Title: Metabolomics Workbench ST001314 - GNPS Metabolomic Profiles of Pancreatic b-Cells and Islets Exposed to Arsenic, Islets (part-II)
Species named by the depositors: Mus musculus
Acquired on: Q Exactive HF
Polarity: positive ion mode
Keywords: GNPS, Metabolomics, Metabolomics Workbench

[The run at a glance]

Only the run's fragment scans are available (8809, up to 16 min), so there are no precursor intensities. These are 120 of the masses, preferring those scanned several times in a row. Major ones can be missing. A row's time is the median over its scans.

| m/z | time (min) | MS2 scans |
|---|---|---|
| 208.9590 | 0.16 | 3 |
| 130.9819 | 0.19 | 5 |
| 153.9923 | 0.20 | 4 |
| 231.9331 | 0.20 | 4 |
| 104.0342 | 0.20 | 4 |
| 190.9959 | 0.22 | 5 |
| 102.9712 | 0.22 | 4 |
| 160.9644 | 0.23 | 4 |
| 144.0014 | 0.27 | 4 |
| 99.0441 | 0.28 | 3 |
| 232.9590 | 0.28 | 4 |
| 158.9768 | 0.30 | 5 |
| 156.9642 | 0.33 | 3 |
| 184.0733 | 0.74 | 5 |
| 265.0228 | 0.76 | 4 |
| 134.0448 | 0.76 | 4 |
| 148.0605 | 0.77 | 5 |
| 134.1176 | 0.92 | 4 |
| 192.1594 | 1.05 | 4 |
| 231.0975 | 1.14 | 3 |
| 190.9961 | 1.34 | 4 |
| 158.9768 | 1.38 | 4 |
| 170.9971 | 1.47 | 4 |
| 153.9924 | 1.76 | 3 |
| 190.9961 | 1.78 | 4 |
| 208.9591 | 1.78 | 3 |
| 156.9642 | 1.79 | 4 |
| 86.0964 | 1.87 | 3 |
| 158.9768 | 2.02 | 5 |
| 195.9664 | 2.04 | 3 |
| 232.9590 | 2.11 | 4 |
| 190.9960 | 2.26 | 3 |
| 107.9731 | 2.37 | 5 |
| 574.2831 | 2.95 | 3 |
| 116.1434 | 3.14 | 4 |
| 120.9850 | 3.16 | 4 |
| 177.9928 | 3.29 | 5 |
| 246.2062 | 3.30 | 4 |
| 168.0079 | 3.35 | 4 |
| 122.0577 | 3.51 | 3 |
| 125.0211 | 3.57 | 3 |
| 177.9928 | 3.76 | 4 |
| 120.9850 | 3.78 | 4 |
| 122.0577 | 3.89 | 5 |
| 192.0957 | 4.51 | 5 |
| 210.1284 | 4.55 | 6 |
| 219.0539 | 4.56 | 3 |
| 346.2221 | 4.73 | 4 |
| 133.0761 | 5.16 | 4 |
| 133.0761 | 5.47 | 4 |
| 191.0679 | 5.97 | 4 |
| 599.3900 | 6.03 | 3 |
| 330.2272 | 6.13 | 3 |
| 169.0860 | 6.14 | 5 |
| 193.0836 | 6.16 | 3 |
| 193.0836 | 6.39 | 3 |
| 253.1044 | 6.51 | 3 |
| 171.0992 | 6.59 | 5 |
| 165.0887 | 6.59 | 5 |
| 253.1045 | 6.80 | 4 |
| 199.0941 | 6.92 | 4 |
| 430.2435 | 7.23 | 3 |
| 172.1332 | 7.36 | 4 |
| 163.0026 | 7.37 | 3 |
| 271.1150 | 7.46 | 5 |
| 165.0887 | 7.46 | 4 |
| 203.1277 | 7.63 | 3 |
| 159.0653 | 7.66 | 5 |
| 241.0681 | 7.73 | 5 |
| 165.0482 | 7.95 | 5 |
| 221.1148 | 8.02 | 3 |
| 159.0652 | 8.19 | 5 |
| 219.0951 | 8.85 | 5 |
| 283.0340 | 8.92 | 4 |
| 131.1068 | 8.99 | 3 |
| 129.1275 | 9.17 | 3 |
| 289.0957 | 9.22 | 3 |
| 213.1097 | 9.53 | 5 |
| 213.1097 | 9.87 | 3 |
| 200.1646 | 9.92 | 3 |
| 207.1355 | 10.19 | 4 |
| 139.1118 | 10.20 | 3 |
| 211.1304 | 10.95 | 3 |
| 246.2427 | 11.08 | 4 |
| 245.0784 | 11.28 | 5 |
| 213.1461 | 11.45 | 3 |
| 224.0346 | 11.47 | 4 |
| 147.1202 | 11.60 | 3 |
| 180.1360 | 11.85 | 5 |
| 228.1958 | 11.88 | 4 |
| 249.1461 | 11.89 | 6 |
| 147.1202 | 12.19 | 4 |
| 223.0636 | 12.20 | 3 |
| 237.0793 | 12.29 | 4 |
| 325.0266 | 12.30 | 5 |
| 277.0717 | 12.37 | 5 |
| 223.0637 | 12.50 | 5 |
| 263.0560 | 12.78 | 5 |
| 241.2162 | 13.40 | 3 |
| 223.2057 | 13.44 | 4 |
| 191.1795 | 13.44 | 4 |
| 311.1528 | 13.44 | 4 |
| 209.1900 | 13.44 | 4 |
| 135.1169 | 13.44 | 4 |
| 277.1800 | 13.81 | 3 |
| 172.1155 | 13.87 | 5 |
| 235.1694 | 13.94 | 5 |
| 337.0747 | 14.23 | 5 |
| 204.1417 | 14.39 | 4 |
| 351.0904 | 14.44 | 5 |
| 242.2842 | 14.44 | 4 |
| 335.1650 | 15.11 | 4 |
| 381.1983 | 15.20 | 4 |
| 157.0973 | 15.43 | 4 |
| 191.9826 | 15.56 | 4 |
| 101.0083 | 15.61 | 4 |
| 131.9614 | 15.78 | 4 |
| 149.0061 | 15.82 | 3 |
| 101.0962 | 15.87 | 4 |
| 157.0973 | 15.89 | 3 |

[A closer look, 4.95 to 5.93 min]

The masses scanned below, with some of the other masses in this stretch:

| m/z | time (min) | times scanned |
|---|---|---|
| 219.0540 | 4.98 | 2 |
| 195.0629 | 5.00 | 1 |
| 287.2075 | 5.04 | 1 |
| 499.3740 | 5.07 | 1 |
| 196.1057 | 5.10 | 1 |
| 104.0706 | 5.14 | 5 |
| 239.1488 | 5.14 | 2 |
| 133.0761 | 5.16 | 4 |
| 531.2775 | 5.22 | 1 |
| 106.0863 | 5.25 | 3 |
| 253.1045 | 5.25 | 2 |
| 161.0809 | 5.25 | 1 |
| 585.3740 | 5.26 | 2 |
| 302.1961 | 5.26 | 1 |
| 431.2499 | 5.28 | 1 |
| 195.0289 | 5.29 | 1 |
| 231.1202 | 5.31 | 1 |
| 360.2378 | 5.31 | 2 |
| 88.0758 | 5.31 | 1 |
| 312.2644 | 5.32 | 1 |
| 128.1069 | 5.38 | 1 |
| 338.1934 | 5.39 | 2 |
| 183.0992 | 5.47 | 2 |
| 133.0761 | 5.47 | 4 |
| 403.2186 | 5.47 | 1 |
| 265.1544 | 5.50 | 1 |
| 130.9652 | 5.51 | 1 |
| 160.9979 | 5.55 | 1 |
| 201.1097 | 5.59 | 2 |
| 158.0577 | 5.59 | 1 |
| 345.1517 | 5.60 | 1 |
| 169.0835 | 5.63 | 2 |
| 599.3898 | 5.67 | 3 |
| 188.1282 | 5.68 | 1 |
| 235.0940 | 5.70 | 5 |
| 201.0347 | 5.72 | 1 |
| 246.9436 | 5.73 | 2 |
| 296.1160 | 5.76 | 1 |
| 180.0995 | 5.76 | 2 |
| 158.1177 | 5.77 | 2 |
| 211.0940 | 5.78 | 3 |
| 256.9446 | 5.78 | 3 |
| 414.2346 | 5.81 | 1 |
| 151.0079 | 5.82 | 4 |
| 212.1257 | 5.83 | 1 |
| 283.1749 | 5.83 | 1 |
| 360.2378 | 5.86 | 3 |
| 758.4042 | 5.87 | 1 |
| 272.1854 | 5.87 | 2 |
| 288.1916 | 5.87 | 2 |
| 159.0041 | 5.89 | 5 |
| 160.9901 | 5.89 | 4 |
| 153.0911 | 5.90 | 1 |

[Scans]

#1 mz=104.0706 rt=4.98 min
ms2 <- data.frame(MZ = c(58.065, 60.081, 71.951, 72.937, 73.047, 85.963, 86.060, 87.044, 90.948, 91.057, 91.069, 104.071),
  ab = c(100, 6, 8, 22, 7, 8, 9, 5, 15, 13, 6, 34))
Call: Likely formula C4H9NO2 ([M+H]+, ion C4H10NO2+). Class: Carboxylic acids and derivatives.
Ranked candidates for C4H9NO2 [M+H]+: 2-aminobutyric acid, CCC(N)C(=O)O, p=0.34; Dimethylglycine, CN(C)CC(=O)O, p=0.06; 2-hydroxy-N,N-dimethylacetamide, CN(C)C(=O)CO, p=0.04; not listed, p=0.56
Annotated peaks: 104.071 precursor; 87.044 C4H7O2+ loss of NH3; 86.060 C4H8NO+ loss of H2O; 60.081 C3H10N+ loss of CO2; 58.065 C3H8N+ loss of CH2O2

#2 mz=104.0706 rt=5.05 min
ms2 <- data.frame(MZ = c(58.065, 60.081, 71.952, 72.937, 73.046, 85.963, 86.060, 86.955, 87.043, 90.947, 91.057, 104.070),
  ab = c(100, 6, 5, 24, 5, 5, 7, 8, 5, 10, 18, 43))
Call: Likely formula C4H9NO2 ([M+H]+, ion C4H10NO2+).
Ranked candidates for C4H9NO2 [M+H]+: 2-aminobutyric acid, CCC(N)C(=O)O, p=0.34; Dimethylglycine, CN(C)CC(=O)O, p=0.06; 2-hydroxy-N,N-dimethylacetamide, CN(C)C(=O)CO, p=0.04; not listed, p=0.56
Annotated peaks: 104.070 precursor; 87.043 C4H7O2+ loss of NH3; 86.060 C4H8NO+ loss of H2O; 60.081 C3H10N+ loss of CO2; 58.065 C3H8N+ loss of CH2O2

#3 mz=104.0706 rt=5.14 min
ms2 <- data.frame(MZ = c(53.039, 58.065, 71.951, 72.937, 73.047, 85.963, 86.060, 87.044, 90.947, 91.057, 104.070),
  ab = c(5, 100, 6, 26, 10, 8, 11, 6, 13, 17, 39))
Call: Likely formula C4H9NO2 ([M+H]+, ion C4H10NO2+).
Ranked candidates for C4H9NO2 [M+H]+: 2-aminobutyric acid, CCC(N)C(=O)O, p=0.34; Dimethylglycine, CN(C)CC(=O)O, p=0.06; 2-hydroxy-N,N-dimethylacetamide, CN(C)C(=O)CO, p=0.04; not listed, p=0.56
Annotated peaks: 104.070 precursor; 87.044 C4H7O2+ loss of NH3; 86.060 C4H8NO+ loss of H2O; 58.065 C3H8N+ loss of CH2O2

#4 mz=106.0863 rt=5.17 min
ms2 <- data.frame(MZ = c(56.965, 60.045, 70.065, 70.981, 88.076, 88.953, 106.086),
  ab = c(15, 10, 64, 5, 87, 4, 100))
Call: Best structure, with high confidence: Diethanolamine, OCCNCCO (C4H11NO2, [M+H]+). Class: Organonitrogen compounds.
Ranked candidates for C4H11NO2 [M+H]+: Diethanolamine, OCCNCCO, p=0.91; not listed, p=0.09
Annotated peaks: 106.086 precursor; 88.076 C4H10NO+ loss of H2O; 70.065 C4H8N+ loss of 2 H2O; 60.045 C2H6NO+ loss of C2H6O

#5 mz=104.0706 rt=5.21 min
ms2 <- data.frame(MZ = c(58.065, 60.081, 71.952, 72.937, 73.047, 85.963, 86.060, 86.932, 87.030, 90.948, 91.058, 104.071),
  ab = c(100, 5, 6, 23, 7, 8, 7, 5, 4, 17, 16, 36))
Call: Likely formula C4H9NO2 ([M+H]+, ion C4H10NO2+). Class: Carboxylic acids and derivatives.
Ranked candidates for C4H9NO2 [M+H]+: 2-aminobutyric acid, CCC(N)C(=O)O, p=0.34; Dimethylglycine, CN(C)CC(=O)O, p=0.06; 2-hydroxy-N,N-dimethylacetamide, CN(C)C(=O)CO, p=0.04; not listed, p=0.56
Annotated peaks: 104.071 precursor; 86.060 C4H8NO+ loss of H2O; 60.081 C3H10N+ loss of CO2; 58.065 C3H8N+ loss of CH2O2

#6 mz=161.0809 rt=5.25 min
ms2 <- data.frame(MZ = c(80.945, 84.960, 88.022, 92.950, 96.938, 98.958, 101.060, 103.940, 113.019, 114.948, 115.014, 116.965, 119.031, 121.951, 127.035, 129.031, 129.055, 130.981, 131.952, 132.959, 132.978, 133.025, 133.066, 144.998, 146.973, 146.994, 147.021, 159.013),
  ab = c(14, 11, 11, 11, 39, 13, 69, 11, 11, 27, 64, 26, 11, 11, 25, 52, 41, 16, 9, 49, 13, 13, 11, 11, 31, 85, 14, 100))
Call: Likely formula C7H12O4 ([M+H]+, ion C7H13O4+). Much of the strong signal is not assigned to this ion.

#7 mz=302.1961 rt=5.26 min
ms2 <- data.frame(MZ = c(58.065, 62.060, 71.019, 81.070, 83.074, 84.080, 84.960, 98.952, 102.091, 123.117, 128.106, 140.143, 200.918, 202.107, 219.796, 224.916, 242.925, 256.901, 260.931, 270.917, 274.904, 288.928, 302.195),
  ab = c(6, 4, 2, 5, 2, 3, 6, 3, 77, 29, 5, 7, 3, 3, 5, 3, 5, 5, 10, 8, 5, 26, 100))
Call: Likely formula C15H27NO5 ([M+H]+, ion C15H28NO5+).
Ranked candidates for C15H27NO5 [M+H]+: CC1(C)CC(OC(=O)CCC(=O)O)CC(C)(C)N1CCO, p=0.35; CCON1C(C)(C)CC(OC(=O)CCC(=O)O)CC1(C)C, p=0.06; not listed, p=0.59
Annotated peaks: 302.195 precursor; 202.107 C9H16NO4+; 140.143 C9H18N+; 128.106 C7H14NO+; 123.117 C9H15+; 102.091 C5H12NO+; 81.070 C6H9+; 62.060 C2H8NO+; 58.065 C3H8N+

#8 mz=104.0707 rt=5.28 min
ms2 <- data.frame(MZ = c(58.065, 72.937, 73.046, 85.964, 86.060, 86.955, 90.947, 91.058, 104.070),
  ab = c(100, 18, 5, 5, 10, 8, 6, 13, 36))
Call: Likely formula C4H9NO2 ([M+H]+, ion C4H10NO2+).
Ranked candidates for C4H9NO2 [M+H]+: 2-aminobutyric acid, CCC(N)C(=O)O, p=0.34; Dimethylglycine, CN(C)CC(=O)O, p=0.06; 2-hydroxy-N,N-dimethylacetamide, CN(C)C(=O)CO, p=0.04; not listed, p=0.56
Annotated peaks: 104.070 precursor; 86.060 C4H8NO+ loss of H2O; 58.065 C3H8N+ loss of CH2O2

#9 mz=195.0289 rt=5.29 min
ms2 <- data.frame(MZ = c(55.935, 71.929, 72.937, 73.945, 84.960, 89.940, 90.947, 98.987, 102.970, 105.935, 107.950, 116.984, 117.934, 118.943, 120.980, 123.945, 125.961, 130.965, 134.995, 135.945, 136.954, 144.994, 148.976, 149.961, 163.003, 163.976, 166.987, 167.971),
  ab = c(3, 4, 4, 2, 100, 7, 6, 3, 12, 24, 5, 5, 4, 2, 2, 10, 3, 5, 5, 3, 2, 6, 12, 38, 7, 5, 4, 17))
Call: Likely inorganic or metal-containing ion.

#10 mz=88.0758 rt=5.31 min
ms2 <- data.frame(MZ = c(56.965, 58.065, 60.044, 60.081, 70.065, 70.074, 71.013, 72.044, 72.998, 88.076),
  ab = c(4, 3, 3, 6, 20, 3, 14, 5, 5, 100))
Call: Likely formula C4H9NO ([M+H]+, ion C4H10NO+).
Ranked candidates for C4H9NO [M+H]+: Dimethylacetamide, CC(=O)N(C)C, p=0.31; Isobutyramide, CC(C)C(N)=O, p=0.06; not listed, p=0.63
Annotated peaks: 88.076 precursor; 72.044 C3H6NO+ loss of CH4; 70.065 C4H8N+ loss of H2O; 60.081 C3H10N+ loss of CO; 60.044 C2H6NO+ loss of C2H4; 58.065 C3H8N+ loss of CH2O

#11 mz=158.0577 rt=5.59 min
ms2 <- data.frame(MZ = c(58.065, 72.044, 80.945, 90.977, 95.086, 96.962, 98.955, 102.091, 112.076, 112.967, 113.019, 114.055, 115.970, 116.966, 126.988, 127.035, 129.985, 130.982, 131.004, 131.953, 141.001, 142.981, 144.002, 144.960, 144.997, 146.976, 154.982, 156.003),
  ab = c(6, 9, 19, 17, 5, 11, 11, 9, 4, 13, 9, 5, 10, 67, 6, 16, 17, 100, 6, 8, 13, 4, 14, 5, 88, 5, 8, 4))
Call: No confident formula. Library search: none.

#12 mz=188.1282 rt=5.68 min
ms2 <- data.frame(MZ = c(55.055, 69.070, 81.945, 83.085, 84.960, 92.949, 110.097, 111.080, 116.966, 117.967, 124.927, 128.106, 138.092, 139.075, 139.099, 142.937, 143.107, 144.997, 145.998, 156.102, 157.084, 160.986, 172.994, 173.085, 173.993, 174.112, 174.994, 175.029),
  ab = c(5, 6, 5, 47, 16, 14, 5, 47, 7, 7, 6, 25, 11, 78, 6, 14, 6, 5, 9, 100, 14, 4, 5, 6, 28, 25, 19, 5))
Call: Likely formula C9H17NO3 ([M+H]+, ion C9H18NO3+). Class: Fatty Acyls.
Ranked candidates for C9H17NO3 [M+H]+: methyl 8-amino-8-oxooctanoate, COC(=O)CCCCCCC(N)=O, p=0.35; 9-amino-9-oxononanoic acid, NC(=O)CCCCCCCC(=O)O, p=0.04; not listed, p=0.61
Annotated peaks: 174.112 C8H16NO3+ loss of CH2; 156.102 C8H14NO2+ loss of CH4O; 143.107 C8H15O2+ loss of CH3NO; 139.075 C8H11O2+; 138.092 C8H12NO+; 128.106 C7H14NO+ loss of C2H4O2; 111.080 C7H11O+ loss of C2H7NO2; 110.097 C7H12N+ loss of C2H6O3; 83.085 C6H11+; 69.070 C5H9+; 55.055 C4H7+

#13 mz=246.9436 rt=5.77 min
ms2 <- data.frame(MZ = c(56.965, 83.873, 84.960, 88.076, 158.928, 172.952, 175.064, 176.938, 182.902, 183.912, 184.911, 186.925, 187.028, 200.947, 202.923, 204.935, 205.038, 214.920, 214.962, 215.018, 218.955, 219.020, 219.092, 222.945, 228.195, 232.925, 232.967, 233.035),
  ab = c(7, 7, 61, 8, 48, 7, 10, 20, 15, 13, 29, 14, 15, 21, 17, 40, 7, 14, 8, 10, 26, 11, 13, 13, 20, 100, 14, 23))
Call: Likely inorganic or metal-containing ion.

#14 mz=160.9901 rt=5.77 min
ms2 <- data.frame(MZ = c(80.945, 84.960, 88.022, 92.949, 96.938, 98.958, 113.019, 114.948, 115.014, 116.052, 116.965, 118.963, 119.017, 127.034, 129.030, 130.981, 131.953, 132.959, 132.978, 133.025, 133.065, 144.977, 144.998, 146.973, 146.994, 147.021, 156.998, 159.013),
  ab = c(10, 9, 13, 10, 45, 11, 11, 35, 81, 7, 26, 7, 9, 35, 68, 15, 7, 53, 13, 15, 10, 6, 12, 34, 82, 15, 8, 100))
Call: Precursor loses C2H4 to 132.959, C2H6O to 114.948. No confident formula. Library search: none.

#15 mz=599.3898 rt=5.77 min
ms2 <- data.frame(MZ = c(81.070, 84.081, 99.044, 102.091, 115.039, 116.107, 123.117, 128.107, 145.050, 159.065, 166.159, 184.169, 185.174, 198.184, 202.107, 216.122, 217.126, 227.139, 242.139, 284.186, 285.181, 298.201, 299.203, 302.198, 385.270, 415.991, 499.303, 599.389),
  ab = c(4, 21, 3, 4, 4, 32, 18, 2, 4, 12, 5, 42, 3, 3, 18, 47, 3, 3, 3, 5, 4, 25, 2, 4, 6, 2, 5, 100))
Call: Candidate ion formulas, none certain: C31H55N2O9+, score 0.57. If C31H55N2O9+: fragments: 499.303 C25H43N2O8+, 385.270 C20H37N2O5+, 298.201 C16H28NO4+, 285.181 C14H25N2O4+, 284.186 C15H26NO4+, 242.139 C12H20NO4+, 227.139 C11H19N2O3+, 216.122 C10H18NO4+, 202.107 C9H16NO4+, 198.184 C12H24NO+, 184.169 C11H22NO+, 166.159 C11H20N+, 159.065 C7H11O4+, 145.050 C6H9O4+, 128.107 C7H14NO+, 123.117 C9H15+, 116.107 C6H14NO+, 115.039 C5H7O3+, 102.091 C5H12NO+, 99.044 C5H7O2+, 84.081 C5H10N+, 81.070 C6H9+. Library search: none.

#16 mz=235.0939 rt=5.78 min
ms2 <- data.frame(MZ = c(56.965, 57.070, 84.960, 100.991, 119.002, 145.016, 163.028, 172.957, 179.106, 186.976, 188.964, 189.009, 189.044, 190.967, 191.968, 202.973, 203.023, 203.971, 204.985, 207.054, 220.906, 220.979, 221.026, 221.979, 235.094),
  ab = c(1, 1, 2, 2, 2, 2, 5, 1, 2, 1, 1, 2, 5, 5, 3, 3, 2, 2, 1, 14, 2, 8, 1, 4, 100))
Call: Tentative composition C11H16NaO4+. The call may need more than this one scan.

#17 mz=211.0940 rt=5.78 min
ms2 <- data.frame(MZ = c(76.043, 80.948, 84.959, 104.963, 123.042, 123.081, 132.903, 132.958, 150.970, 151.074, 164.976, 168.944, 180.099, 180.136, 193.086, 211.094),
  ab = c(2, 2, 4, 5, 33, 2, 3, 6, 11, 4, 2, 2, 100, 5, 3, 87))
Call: Tentative composition C9H16NaO4+. This scan alone may not settle the call.

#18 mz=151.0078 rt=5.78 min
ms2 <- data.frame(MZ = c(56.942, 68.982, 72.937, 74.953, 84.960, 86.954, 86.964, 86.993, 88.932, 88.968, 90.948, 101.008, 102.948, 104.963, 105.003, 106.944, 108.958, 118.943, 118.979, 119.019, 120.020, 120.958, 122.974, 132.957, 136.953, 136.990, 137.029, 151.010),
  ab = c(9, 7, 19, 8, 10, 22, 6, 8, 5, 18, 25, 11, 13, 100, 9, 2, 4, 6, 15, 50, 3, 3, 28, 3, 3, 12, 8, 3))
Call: Likely inorganic or metal-containing ion.

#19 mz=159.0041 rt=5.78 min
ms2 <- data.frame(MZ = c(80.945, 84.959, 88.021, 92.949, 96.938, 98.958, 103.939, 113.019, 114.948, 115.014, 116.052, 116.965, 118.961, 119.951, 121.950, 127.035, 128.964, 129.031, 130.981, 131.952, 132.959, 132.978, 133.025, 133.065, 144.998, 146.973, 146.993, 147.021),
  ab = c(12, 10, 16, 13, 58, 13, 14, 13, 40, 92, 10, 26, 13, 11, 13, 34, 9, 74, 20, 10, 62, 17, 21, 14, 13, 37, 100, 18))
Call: Precursor loses CO2 to 115.014. No confident formula. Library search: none.

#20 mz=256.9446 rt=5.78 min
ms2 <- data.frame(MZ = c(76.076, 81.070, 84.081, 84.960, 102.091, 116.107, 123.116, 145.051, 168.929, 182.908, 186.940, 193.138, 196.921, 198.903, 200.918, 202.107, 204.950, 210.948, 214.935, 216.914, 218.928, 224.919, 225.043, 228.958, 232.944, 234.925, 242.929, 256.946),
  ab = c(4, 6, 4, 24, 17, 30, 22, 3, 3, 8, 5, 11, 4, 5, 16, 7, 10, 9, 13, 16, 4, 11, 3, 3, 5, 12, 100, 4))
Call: Likely inorganic or metal-containing ion. This scan alone may not settle the call.

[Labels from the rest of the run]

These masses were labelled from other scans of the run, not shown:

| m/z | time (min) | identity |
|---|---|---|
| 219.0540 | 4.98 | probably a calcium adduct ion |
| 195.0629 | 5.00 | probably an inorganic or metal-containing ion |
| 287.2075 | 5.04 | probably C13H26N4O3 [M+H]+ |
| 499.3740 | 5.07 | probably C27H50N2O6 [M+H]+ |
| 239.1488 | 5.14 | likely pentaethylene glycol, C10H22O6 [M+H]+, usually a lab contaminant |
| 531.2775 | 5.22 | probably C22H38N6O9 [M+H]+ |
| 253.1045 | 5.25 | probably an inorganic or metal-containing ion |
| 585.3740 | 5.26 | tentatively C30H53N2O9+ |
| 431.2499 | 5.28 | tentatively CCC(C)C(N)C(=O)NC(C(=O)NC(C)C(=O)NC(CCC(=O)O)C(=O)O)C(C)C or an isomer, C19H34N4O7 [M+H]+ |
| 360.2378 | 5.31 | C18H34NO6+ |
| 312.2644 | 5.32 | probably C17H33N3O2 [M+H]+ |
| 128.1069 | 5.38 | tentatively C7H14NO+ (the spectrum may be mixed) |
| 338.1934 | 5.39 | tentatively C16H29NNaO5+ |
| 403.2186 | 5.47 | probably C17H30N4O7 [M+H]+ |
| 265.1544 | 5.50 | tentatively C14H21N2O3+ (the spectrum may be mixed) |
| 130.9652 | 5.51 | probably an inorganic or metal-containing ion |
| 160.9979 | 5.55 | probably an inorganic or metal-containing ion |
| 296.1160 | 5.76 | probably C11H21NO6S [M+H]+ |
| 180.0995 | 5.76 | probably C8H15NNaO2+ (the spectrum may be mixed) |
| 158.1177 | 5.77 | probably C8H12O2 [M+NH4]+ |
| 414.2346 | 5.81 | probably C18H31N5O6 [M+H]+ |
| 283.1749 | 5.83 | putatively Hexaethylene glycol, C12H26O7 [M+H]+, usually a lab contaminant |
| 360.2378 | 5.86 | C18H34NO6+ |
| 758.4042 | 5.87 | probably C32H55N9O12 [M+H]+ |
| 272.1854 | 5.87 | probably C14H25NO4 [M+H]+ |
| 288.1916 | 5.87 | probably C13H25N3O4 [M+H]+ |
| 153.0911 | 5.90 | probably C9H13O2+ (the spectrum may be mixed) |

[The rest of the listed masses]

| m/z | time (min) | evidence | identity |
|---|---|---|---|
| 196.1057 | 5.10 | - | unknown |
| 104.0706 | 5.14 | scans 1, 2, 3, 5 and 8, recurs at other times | probably C4H9NO2 [M+H]+ (perhaps background, or a peak's tail) |
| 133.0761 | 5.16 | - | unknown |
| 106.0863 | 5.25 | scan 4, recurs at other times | Diethanolamine, C4H11NO2 [M+H]+, usually a lab contaminant (perhaps background, or a peak's tail) |
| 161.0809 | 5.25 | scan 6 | probably C7H12O4 [M+H]+ (the spectrum may be mixed) |
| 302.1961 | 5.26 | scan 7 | probably C15H27NO5 [M+H]+ |
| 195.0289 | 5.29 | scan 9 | probably an inorganic or metal-containing ion |
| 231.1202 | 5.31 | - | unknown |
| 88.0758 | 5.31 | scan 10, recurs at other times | probably C4H9NO [M+H]+ (perhaps background, or a peak's tail) |
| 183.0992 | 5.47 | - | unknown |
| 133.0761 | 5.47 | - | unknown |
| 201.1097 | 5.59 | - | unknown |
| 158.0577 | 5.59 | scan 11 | unknown |
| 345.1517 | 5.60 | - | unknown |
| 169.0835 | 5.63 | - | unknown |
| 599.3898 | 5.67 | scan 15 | unknown |
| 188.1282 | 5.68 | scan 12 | probably C9H17NO3 [M+H]+ |
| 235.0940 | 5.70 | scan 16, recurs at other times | tentatively C11H16NaO4+ (perhaps background, or a peak's tail) |
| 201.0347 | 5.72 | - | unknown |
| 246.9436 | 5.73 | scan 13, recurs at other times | probably an inorganic or metal-containing ion (perhaps background, or a peak's tail) |
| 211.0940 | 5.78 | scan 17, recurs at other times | tentatively C9H16NaO4+ (perhaps background, or a peak's tail) |
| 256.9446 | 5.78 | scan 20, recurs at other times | probably an inorganic or metal-containing ion (perhaps background, or a peak's tail) |
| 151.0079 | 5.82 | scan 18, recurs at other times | probably an inorganic or metal-containing ion (perhaps background, or a peak's tail) |
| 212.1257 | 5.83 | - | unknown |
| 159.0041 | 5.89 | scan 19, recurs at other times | unknown (perhaps background, or a peak's tail) |
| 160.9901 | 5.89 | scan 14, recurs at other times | unknown (perhaps background, or a peak's tail) |